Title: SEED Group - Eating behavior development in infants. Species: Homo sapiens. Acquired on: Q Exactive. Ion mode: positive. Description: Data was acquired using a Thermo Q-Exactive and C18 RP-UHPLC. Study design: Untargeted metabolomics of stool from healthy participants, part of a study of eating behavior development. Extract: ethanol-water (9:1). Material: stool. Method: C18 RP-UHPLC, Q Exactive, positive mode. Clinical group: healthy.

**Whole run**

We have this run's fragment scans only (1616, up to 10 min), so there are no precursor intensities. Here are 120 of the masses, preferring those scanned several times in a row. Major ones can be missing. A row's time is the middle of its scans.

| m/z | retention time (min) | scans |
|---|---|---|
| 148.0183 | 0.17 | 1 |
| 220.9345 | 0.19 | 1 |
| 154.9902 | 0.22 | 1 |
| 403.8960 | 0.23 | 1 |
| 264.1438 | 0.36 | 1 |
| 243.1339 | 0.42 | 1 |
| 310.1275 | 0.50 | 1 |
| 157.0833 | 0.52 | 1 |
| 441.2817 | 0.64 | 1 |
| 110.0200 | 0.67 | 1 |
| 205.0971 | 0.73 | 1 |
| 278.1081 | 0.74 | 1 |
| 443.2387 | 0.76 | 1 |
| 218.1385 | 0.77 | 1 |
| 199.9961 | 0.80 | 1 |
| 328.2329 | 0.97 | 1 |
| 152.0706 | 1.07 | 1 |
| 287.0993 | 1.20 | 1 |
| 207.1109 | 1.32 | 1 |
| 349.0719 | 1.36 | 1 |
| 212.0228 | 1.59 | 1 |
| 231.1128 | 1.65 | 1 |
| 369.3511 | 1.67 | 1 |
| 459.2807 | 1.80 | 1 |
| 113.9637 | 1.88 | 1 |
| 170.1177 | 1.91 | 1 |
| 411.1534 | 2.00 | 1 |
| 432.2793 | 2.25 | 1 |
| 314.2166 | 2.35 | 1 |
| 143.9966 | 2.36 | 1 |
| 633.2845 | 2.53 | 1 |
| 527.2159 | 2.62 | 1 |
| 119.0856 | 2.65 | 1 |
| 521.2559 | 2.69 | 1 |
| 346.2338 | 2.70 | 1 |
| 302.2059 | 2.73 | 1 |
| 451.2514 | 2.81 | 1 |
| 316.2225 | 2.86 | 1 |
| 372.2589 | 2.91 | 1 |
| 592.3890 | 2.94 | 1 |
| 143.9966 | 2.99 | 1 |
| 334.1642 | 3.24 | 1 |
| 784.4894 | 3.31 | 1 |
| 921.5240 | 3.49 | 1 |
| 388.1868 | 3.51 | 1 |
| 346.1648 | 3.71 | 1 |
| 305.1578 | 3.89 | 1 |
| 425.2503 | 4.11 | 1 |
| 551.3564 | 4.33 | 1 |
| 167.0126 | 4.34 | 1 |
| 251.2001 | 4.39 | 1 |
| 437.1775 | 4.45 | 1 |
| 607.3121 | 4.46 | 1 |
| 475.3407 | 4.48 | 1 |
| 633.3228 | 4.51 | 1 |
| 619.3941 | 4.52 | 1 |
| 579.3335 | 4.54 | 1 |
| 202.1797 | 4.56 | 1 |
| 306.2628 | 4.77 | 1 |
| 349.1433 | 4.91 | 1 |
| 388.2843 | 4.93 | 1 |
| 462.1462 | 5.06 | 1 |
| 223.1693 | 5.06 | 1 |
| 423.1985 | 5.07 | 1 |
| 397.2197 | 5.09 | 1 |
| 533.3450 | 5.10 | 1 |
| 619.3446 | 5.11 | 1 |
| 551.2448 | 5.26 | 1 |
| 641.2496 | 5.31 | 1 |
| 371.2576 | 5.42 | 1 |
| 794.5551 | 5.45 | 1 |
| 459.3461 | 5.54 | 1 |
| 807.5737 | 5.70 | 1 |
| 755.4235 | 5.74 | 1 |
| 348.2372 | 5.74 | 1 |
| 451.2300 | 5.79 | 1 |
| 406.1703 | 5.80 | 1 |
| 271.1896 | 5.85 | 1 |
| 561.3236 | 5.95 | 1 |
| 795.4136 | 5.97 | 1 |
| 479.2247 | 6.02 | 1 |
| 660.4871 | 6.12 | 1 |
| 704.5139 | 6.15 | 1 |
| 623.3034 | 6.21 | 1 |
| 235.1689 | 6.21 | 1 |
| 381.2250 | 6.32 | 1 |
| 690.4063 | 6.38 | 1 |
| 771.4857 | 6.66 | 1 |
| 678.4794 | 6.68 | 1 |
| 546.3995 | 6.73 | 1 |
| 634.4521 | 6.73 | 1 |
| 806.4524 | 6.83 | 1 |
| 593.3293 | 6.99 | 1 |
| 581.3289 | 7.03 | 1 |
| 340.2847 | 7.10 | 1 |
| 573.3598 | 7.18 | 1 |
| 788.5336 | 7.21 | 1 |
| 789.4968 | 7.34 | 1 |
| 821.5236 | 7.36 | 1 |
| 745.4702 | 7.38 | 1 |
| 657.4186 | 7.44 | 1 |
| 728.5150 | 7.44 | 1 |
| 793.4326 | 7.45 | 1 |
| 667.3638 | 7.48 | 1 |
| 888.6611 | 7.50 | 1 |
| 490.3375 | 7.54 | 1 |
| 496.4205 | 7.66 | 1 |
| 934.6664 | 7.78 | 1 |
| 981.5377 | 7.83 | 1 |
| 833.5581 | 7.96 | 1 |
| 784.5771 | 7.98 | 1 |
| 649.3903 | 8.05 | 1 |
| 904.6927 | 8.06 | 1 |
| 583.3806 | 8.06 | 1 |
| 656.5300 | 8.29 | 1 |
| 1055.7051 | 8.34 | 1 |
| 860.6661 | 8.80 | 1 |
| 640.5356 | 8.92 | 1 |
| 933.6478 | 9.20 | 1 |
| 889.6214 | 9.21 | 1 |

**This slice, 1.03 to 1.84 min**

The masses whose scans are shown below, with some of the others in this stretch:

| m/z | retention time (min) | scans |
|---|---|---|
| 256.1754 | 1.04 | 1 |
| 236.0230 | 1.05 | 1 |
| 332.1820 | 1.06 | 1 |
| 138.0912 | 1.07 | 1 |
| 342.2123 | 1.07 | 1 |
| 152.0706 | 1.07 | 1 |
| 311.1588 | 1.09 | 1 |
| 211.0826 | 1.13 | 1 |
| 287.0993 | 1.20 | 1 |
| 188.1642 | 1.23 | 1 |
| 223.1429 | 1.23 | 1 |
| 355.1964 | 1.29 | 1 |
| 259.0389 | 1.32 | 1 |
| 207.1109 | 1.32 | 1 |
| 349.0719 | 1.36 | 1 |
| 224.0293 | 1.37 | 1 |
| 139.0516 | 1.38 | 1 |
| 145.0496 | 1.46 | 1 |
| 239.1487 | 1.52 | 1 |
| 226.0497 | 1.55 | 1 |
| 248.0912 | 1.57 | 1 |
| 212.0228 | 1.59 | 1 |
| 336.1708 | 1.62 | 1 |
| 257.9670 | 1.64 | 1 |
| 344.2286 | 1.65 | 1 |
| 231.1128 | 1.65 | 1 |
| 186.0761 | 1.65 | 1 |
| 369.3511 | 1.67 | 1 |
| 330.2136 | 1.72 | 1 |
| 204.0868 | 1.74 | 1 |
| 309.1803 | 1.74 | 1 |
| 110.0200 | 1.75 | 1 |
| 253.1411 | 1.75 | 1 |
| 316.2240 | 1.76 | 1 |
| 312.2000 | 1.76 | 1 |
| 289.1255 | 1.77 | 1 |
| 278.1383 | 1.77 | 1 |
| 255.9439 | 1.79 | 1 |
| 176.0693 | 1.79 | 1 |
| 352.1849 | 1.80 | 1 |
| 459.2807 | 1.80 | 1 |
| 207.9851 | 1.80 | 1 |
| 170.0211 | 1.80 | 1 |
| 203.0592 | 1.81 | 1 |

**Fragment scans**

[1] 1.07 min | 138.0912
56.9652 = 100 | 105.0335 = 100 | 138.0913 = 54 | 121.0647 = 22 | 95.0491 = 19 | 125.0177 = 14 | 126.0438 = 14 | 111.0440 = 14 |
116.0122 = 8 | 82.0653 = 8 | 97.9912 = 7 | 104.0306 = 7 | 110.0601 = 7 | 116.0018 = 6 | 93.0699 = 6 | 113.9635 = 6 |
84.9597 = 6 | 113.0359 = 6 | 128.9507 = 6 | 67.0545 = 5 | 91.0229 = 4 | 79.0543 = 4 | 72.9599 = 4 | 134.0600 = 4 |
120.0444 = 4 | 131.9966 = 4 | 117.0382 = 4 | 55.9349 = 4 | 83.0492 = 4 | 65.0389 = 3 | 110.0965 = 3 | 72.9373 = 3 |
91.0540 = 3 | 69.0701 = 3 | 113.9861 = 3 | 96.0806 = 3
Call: Composition C8H12NO+; not identified further. Some main peaks are unassigned, so the spectrum may be mixed.

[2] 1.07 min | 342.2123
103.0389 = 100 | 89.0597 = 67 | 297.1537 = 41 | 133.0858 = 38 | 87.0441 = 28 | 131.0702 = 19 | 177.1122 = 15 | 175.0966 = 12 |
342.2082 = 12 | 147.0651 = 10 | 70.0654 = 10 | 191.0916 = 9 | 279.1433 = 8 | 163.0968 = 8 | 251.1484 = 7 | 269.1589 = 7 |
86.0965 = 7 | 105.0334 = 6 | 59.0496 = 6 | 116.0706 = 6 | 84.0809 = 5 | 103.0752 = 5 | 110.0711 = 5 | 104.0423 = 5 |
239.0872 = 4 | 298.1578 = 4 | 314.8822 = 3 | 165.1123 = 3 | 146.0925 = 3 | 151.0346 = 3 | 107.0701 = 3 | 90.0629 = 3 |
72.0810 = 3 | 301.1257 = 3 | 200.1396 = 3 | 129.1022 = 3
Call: Tentatively CCOC(=O)COCCOCCOCCOCCOCCO or a related isomer (C14H28O8, [M+NH4]+).
Possible structures for C14H28O8 [M+NH4]+ (probability):
- CCOC(=O)COCCOCCOCCOCCOCCO 0.42
- other 0.58
Fragment ions:
- 342.2082 C14H32NO8+ (precursor)
- 297.1537 C12H25O8+ loss of C2H7N
- 279.1433 C12H23O7+
- 269.1589 C11H25O7+ loss of C3H7NO
- 251.1484 C11H23O6+ loss of C3H9NO2
- 177.1122 C8H17O4+
- 175.0966 C8H15O4+
- 163.0968 C7H15O4+
- 147.0651 C6H11O4+
- 131.0702 C6H11O3+
- 105.0334 C7H5O+
- 103.0752 C5H11O2+
- 103.0389 C4H7O3+
- 89.0597 C4H9O2+
- 87.0441 C4H7O2+
- 59.0496 C3H7O+

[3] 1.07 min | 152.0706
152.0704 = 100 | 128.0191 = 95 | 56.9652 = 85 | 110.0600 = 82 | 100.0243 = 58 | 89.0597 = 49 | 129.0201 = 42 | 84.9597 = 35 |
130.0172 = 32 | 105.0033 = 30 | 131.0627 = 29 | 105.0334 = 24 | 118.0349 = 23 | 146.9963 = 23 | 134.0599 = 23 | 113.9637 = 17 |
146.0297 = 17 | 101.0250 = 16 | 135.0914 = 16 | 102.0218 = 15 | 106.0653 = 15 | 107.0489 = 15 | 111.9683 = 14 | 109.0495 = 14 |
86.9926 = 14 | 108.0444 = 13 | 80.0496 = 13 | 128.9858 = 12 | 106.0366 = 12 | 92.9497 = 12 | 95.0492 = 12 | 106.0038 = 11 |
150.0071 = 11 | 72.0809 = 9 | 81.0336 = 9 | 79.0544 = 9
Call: C8H10NO2+; most likely C8H9NO2 as [M+H]+. No structure assigned. Some main peaks are unassigned, so the spectrum may be mixed.

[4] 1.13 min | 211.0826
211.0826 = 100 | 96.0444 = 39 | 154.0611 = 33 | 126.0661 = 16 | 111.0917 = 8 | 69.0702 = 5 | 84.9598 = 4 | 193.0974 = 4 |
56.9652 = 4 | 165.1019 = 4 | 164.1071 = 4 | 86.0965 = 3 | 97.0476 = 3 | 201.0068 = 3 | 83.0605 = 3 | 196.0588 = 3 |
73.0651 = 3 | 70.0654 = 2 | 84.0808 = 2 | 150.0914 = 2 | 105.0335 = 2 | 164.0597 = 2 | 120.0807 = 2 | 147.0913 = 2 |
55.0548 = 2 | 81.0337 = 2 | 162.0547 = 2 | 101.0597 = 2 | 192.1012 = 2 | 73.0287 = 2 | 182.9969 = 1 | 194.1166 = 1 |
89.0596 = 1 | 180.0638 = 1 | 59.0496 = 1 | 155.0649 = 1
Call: C8H11N4O3+; most likely C8H10N4O3 as [M+H]+. No structure assigned.
Possible structures for C8H10N4O3 [M+H]+ (probability):
- 1,3,7-trimethyluric acid, Cn1c(=O)c2c(nc(O)n2C)n(C)c1=O 0.17
- 1,3,9-trimethyluric acid, Cn1c(=O)c2[nH]c(=O)n(C)c2n(C)c1=O 0.06
- other 0.77
Fragment ions:
- 211.0826 C8H11N4O3+ (precursor)
- 154.0611 C6H8N3O2+ loss of C2H3NO
- 126.0661 C5H8N3O+ loss of C3H3NO2
- 111.0917 C6H11N2+ loss of C2N2O3
- 101.0597 C5H9O2+
- 96.0444 C5H6NO+
- 84.0808 C5H10N+
- 83.0605 C4H7N2+
- 81.0337 C5H5O+
- 73.0651 C4H9O+
- 73.0287 C3H5O2+
- 70.0654 C4H8N+
- 69.0702 C5H9+
- 55.0548 C4H7+

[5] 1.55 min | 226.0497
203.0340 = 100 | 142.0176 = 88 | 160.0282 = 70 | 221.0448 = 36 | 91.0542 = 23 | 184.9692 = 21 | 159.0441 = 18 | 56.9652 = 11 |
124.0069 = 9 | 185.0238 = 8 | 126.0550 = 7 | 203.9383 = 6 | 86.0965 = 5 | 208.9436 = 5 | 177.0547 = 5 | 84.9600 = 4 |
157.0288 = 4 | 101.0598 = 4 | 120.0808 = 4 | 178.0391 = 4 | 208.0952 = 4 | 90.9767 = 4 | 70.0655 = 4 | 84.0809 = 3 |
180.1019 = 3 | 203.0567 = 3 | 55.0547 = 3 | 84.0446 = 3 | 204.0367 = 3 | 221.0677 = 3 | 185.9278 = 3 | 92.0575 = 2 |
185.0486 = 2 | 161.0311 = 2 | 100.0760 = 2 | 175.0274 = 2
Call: Probably not a sample metabolite as such: calcium adduct ion, CaC7H12N3O3+.

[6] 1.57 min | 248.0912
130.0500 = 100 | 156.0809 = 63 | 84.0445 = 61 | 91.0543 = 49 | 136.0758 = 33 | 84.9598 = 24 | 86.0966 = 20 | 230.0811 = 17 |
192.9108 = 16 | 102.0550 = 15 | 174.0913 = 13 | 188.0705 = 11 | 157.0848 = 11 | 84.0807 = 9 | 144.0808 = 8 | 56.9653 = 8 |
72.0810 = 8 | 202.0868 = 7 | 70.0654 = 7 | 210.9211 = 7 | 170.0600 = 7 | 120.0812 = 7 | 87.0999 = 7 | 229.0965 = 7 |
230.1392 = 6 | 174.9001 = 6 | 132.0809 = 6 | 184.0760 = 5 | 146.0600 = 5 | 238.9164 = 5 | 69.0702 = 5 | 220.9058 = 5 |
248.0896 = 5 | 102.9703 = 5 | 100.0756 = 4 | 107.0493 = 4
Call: Composition C13H14NO4+; not identified further.
Possible structures (probability):
- N-Phenylacetylglutamic acid, O=C(O)CCC(NC(=O)Cc1ccccc1)C(=O)O as [M+H-H2O]+ 0.22
- 5-oxo-1-(2-phenylacetyl)pyrrolidine-2-carboxylic acid, O=C(O)C1CCC(=O)N1C(=O)Cc1ccccc1 as [M+H]+ 0.16
- other 0.62
Fragment ions:
- 248.0896 C13H14NO4+ (precursor)
- 230.0811 C13H12NO3+ loss of H2O
- 202.0868 C12H12NO2+ loss of CH2O2
- 188.0705 C11H10NO2+ loss of C2H4O2
- 184.0760 C12H10NO+ loss of CH2O2 + H2O
- 174.0913 C11H12NO+ loss of C2H2O3
- 170.0600 C11H8NO+ loss of C2H6O3
- 156.0809 C11H10N+ loss of C2H4O4
- 146.0600 C9H8NO+
- 144.0808 C10H10N+
- 136.0758 C8H10NO+
- 132.0809 C9H10N+
- 130.0500 C5H8NO3+
- 120.0812 C8H10N+
- 107.0493 C7H7O+
- 102.0550 C4H8NO2+
- 100.0756 C5H10NO+
- 91.0543 C7H7+
- 84.0807 C5H10N+
- 84.0445 C4H6NO+
- 70.0654 C4H8N+
- 69.0702 C5H9+

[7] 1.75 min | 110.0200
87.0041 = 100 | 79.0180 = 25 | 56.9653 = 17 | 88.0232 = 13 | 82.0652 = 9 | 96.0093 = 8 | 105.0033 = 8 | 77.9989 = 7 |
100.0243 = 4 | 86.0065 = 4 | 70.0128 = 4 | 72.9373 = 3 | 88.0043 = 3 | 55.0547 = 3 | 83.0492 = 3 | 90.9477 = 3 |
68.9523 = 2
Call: Likely inorganic or metal-containing ion. A better scan would help confirm this.

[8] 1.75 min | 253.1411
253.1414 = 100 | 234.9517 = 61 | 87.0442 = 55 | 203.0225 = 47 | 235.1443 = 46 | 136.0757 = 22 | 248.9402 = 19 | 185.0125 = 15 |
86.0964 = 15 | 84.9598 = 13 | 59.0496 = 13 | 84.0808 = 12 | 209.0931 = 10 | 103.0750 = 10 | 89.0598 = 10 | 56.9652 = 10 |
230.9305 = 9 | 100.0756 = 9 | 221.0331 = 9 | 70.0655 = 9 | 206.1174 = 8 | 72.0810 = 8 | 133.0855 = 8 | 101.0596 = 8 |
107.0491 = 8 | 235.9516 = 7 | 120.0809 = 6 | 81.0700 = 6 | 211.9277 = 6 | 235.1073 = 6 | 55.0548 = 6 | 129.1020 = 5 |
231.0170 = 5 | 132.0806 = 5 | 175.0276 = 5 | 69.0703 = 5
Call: Small ions: 132.0806 C9H10N+, 120.0809 C8H10N+, 89.0598 C4H9O2+, 87.0442 C4H7O2+, 86.0964 C5H12N+, 84.0808 C5H10N+, 81.0700 C6H9+, 72.0810 C4H10N+, 70.0655 C4H8N+, 69.0703 C5H9+, 59.0496 C3H7O+, 55.0548 C4H7+. Commonly read as 89.0598 (polyethylene glycol unit), 86.0964 (leucine or isoleucine immonium), 84.0808 (lysine or pipecolate immonium), though other structures fit. No confident formula. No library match.

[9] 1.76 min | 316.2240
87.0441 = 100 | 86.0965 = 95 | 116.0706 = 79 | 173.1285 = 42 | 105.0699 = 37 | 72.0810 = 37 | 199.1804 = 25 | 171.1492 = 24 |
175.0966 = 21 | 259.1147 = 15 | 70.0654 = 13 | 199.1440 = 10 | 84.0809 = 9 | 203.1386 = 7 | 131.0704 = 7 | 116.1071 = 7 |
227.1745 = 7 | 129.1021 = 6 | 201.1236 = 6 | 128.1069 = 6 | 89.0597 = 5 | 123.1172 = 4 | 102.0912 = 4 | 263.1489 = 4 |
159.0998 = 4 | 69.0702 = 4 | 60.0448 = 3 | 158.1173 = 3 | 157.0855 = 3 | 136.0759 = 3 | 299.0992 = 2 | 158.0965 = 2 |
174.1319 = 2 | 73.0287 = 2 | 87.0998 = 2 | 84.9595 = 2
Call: C15H30N3O4+; most likely C15H29N3O4 as [M+H]+. No structure assigned.
Possible structures for C15H29N3O4 [M+H]+ (probability):
- CC(C)C(N)C(=O)NC(C(=O)NC(C(=O)O)C(C)C)C(C)C 0.10
- other 0.90
Fragment ions:
- 227.1745 C12H23N2O2+ loss of C3H7NO2
- 203.1386 C9H19N2O3+
- 201.1236 C9H17N2O3+
- 199.1804 C11H23N2O+
- 199.1440 C10H19N2O2+
- 175.0966 C8H15O4+
- 173.1285 C8H17N2O2+
- 171.1492 C9H19N2O+
- 131.0704 C6H11O3+
- 129.1021 C6H13N2O+
- 128.1069 C7H14NO+
- 123.1172 C9H15+
- 116.1071 C6H14NO+
- 116.0706 C5H10NO2+
- 105.0699 C8H9+
- 87.0441 C4H7O2+
- 86.0965 C5H12N+
- 84.0809 C5H10N+
- 72.0810 C4H10N+
- 70.0654 C4H8N+

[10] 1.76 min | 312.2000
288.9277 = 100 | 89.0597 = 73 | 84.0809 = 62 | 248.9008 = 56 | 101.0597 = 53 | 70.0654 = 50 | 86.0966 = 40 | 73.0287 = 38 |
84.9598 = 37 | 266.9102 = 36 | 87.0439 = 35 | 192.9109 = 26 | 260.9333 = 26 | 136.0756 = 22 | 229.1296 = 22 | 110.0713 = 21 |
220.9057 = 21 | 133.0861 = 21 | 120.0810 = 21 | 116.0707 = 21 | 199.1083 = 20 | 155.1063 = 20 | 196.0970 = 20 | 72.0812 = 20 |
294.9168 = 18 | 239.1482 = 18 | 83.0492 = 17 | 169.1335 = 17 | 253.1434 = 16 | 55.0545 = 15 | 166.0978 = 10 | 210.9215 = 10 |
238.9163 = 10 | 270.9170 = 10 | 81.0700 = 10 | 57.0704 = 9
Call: Ion formula probably C13H30NO7+. A better scan would help confirm this.
Fragment ions:
- 239.1482 C10H23O6+ loss of C3H7NO
- 196.0970 C10H14NO3+
- 166.0978 C10H14O2+•
- 155.1063 C9H15O2+
- 101.0597 C5H9O2+
- 89.0597 C4H9O2+
- 87.0439 C4H7O2+
- 83.0492 C5H7O+
- 81.0700 C6H9+
- 73.0287 C3H5O2+
- 57.0704 C4H9+
- 55.0545 C4H7+

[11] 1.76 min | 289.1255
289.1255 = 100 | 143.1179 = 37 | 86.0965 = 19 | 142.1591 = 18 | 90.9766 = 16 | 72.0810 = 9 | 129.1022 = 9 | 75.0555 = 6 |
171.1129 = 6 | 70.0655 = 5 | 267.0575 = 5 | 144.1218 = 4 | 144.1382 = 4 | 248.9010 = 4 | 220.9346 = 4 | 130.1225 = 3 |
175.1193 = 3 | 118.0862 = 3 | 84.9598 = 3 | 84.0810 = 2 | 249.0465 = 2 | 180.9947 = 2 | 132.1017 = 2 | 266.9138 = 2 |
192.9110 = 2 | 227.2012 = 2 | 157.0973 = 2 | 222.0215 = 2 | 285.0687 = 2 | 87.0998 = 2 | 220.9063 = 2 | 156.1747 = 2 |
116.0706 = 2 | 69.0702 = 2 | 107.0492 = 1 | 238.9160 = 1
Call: Small ions: 157.0973 C7H13N2O2+, 143.1179 C7H15N2O+, 129.1022 C6H13N2O+, 118.0862 C5H12NO2+, 86.0965 C5H12N+, 84.0810 C5H10N+, 75.0555 C2H7N2O+, 72.0810 C4H10N+, 70.0655 C4H8N+. Commonly read as 86.0965 (leucine or isoleucine immonium), though other structures fit. No confident formula. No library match.

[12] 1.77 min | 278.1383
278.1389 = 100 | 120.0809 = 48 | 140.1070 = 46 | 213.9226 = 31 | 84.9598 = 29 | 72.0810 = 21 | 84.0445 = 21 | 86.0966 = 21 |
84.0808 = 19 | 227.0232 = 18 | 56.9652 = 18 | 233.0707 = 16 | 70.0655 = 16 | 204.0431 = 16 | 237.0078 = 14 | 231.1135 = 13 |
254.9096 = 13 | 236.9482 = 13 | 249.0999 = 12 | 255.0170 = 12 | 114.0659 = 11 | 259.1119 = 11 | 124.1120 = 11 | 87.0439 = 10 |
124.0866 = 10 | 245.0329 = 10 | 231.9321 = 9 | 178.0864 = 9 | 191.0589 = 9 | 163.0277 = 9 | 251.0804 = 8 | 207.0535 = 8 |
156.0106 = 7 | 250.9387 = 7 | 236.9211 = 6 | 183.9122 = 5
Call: C15H20NO4+; most likely C15H19NO4 as [M+H]+. No structure assigned.

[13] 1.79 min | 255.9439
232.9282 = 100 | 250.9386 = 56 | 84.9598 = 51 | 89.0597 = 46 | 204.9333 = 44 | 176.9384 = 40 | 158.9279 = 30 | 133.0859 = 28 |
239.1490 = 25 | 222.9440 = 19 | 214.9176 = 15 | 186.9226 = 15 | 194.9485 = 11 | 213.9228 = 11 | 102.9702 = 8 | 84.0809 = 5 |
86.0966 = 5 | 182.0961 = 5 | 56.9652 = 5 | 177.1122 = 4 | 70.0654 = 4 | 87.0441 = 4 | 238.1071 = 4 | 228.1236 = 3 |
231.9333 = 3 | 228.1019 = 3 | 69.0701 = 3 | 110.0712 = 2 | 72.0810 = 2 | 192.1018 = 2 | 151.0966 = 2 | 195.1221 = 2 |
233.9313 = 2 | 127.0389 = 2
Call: Likely inorganic or metal-containing ion.

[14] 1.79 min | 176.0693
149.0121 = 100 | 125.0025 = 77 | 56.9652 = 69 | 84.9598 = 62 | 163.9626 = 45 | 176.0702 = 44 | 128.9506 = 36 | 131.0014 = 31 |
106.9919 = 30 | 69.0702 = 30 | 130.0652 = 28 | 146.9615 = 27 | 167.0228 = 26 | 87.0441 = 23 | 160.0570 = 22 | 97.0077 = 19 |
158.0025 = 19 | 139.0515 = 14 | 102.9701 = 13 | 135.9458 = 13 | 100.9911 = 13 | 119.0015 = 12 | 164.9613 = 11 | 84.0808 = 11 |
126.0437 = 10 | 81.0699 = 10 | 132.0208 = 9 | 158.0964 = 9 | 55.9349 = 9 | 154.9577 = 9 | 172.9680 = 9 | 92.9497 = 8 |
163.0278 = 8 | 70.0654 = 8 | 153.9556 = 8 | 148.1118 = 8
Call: Ion formula probably C10H10NO2+. A better scan would help confirm this. Some main peaks are unassigned, so the spectrum may be mixed.

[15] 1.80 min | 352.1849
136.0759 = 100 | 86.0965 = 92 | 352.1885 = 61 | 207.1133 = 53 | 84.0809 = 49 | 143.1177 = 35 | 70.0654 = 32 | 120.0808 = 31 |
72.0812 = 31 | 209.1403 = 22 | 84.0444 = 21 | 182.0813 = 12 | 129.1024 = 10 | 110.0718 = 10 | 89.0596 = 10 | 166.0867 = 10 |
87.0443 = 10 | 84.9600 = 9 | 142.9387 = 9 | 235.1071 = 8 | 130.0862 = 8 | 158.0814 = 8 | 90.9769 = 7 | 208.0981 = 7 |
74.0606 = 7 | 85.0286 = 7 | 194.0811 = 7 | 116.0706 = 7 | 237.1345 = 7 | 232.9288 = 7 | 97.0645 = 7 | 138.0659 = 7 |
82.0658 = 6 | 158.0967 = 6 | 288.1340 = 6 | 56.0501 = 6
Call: Tentatively Ala-Tyr-Val, CC(N)C(=O)NC(Cc1ccc(O)cc1)C(=O)NC(C(=O)O)C(C)C or a related isomer (C17H25N3O5, [M+H]+).
Fragment ions:
- 352.1885 C17H26N3O5+ (precursor)
- 288.1340 C15H18N3O3+
- 235.1071 C12H15N2O3+
- 209.1403 C12H19NO2+•
- 207.1133 C11H15N2O2+
- 194.0811 C10H12NO3+
- 182.0813 C9H12NO3+
- 166.0867 C9H12NO2+
- 158.0967 C11H12N+
- 158.0814 C7H12NO3+
- 143.1177 C7H15N2O+
- 138.0659 C6H8N3O+
- 136.0759 C8H10NO+
- 130.0862 C6H12NO2+
- 129.1024 C6H13N2O+
- 120.0808 C8H10N+
- 116.0706 C5H10NO2+
- 110.0718 C5H8N3+
- 97.0645 C6H9O+
- 87.0443 C4H7O2+
- 86.0965 C5H12N+
- 85.0286 C4H5O2+
- 84.0809 C5H10N+
- 84.0444 C4H6NO+
- 82.0658 C5H8N+
- 74.0606 C3H8NO+
- 72.0812 C4H10N+
- 70.0654 C4H8N+
- 56.0501 C3H6N+

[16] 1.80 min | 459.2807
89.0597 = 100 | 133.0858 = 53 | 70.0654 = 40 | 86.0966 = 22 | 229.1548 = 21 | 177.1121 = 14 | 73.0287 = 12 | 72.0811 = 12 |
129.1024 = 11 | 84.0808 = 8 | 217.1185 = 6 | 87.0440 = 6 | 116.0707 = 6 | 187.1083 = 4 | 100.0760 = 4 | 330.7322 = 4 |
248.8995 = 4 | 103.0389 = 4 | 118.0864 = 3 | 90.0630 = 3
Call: Small ions: 129.1024 C6H13N2O+, 116.0707 C5H10NO2+, 89.0597 C4H9O2+, 87.0440 C4H7O2+, 86.0966 C5H12N+, 84.0808 C5H10N+, 73.0287 C3H5O2+, 72.0811 C4H10N+, 70.0654 C4H8N+. Commonly read as 89.0597 (polyethylene glycol unit), 86.0966 (leucine or isoleucine immonium), 70.0654 (proline immonium), though other structures fit. Tentative formulas, best first: C21H39N4O7+ 0.11. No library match.

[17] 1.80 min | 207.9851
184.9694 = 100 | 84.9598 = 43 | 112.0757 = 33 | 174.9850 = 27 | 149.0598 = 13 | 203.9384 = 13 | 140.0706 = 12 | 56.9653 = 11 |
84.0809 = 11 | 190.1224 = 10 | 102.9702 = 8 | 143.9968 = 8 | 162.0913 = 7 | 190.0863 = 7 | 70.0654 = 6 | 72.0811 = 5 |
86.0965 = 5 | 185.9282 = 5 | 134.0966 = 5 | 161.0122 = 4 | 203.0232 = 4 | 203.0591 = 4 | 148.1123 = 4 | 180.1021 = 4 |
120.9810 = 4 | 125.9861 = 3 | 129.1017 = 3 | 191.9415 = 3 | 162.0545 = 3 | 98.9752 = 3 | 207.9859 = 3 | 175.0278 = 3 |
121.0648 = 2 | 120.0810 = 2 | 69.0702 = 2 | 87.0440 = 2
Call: Probably not a sample metabolite as such: calcium adduct ion, CaC6H6N3OS+.

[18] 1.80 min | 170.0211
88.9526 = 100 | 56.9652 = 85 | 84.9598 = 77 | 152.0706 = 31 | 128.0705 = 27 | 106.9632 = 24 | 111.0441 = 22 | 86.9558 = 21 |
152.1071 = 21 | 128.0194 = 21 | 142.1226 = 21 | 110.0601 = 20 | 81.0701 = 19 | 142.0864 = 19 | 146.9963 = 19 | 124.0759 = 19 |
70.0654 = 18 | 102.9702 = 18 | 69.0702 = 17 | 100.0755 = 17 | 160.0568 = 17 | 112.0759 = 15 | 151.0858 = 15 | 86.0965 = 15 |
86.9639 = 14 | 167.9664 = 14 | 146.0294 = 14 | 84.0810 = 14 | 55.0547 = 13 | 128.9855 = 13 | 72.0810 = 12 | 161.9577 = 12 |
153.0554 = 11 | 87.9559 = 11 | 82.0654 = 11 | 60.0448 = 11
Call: Small ions: 60.0448 C2H6NO+. No confident formula. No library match.

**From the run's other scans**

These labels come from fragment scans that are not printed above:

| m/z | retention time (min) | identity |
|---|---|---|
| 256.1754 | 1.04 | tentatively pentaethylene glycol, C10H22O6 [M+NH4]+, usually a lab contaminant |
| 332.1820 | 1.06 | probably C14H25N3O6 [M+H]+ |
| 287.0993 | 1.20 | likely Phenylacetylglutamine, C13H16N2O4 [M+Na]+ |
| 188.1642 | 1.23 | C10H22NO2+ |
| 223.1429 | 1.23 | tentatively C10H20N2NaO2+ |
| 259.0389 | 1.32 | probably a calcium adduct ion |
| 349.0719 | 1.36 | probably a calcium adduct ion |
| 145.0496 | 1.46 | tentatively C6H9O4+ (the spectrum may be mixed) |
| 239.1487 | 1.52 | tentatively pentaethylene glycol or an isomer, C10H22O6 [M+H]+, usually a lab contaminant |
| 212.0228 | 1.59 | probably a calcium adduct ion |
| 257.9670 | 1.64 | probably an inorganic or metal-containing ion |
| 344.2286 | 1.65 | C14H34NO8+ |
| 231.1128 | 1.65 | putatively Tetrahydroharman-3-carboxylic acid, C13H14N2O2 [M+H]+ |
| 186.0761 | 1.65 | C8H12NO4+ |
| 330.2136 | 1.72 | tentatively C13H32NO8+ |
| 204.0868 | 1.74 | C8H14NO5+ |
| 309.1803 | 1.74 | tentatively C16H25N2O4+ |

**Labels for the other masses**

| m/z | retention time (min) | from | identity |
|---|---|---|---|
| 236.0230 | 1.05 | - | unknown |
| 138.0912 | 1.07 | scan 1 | probably C8H12NO+ (the spectrum may be mixed) |
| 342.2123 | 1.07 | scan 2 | tentatively CCOC(=O)COCCOCCOCCOCCOCCO or an isomer, C14H28O8 [M+NH4]+, usually a lab contaminant |
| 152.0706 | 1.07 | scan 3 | probably C8H9NO2 [M+H]+ (the spectrum may be mixed) |
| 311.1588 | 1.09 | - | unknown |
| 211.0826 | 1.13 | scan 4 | probably C8H10N4O3 [M+H]+ |
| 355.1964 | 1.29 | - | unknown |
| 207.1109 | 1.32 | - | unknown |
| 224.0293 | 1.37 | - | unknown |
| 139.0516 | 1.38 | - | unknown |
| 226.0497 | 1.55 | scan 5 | probably a calcium adduct ion |
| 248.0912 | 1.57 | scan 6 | C13H14NO4+ |
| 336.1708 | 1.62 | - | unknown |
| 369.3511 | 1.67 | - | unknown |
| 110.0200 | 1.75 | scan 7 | probably an inorganic or metal-containing ion |
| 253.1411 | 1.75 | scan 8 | unknown |
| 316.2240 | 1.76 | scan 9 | probably C15H29N3O4 [M+H]+ |
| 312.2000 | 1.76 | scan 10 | tentatively C13H30NO7+ |
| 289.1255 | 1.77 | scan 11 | unknown |
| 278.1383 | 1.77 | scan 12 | probably C15H19NO4 [M+H]+ |
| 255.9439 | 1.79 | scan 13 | probably an inorganic or metal-containing ion |
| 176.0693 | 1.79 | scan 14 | tentatively C10H10NO2+ (the spectrum may be mixed) |
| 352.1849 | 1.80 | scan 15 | tentatively Ala-Tyr-Val or an isomer, C17H25N3O5 [M+H]+ |
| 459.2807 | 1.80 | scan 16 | unknown |
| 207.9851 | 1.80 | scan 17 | probably a calcium adduct ion |
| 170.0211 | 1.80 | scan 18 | unknown |
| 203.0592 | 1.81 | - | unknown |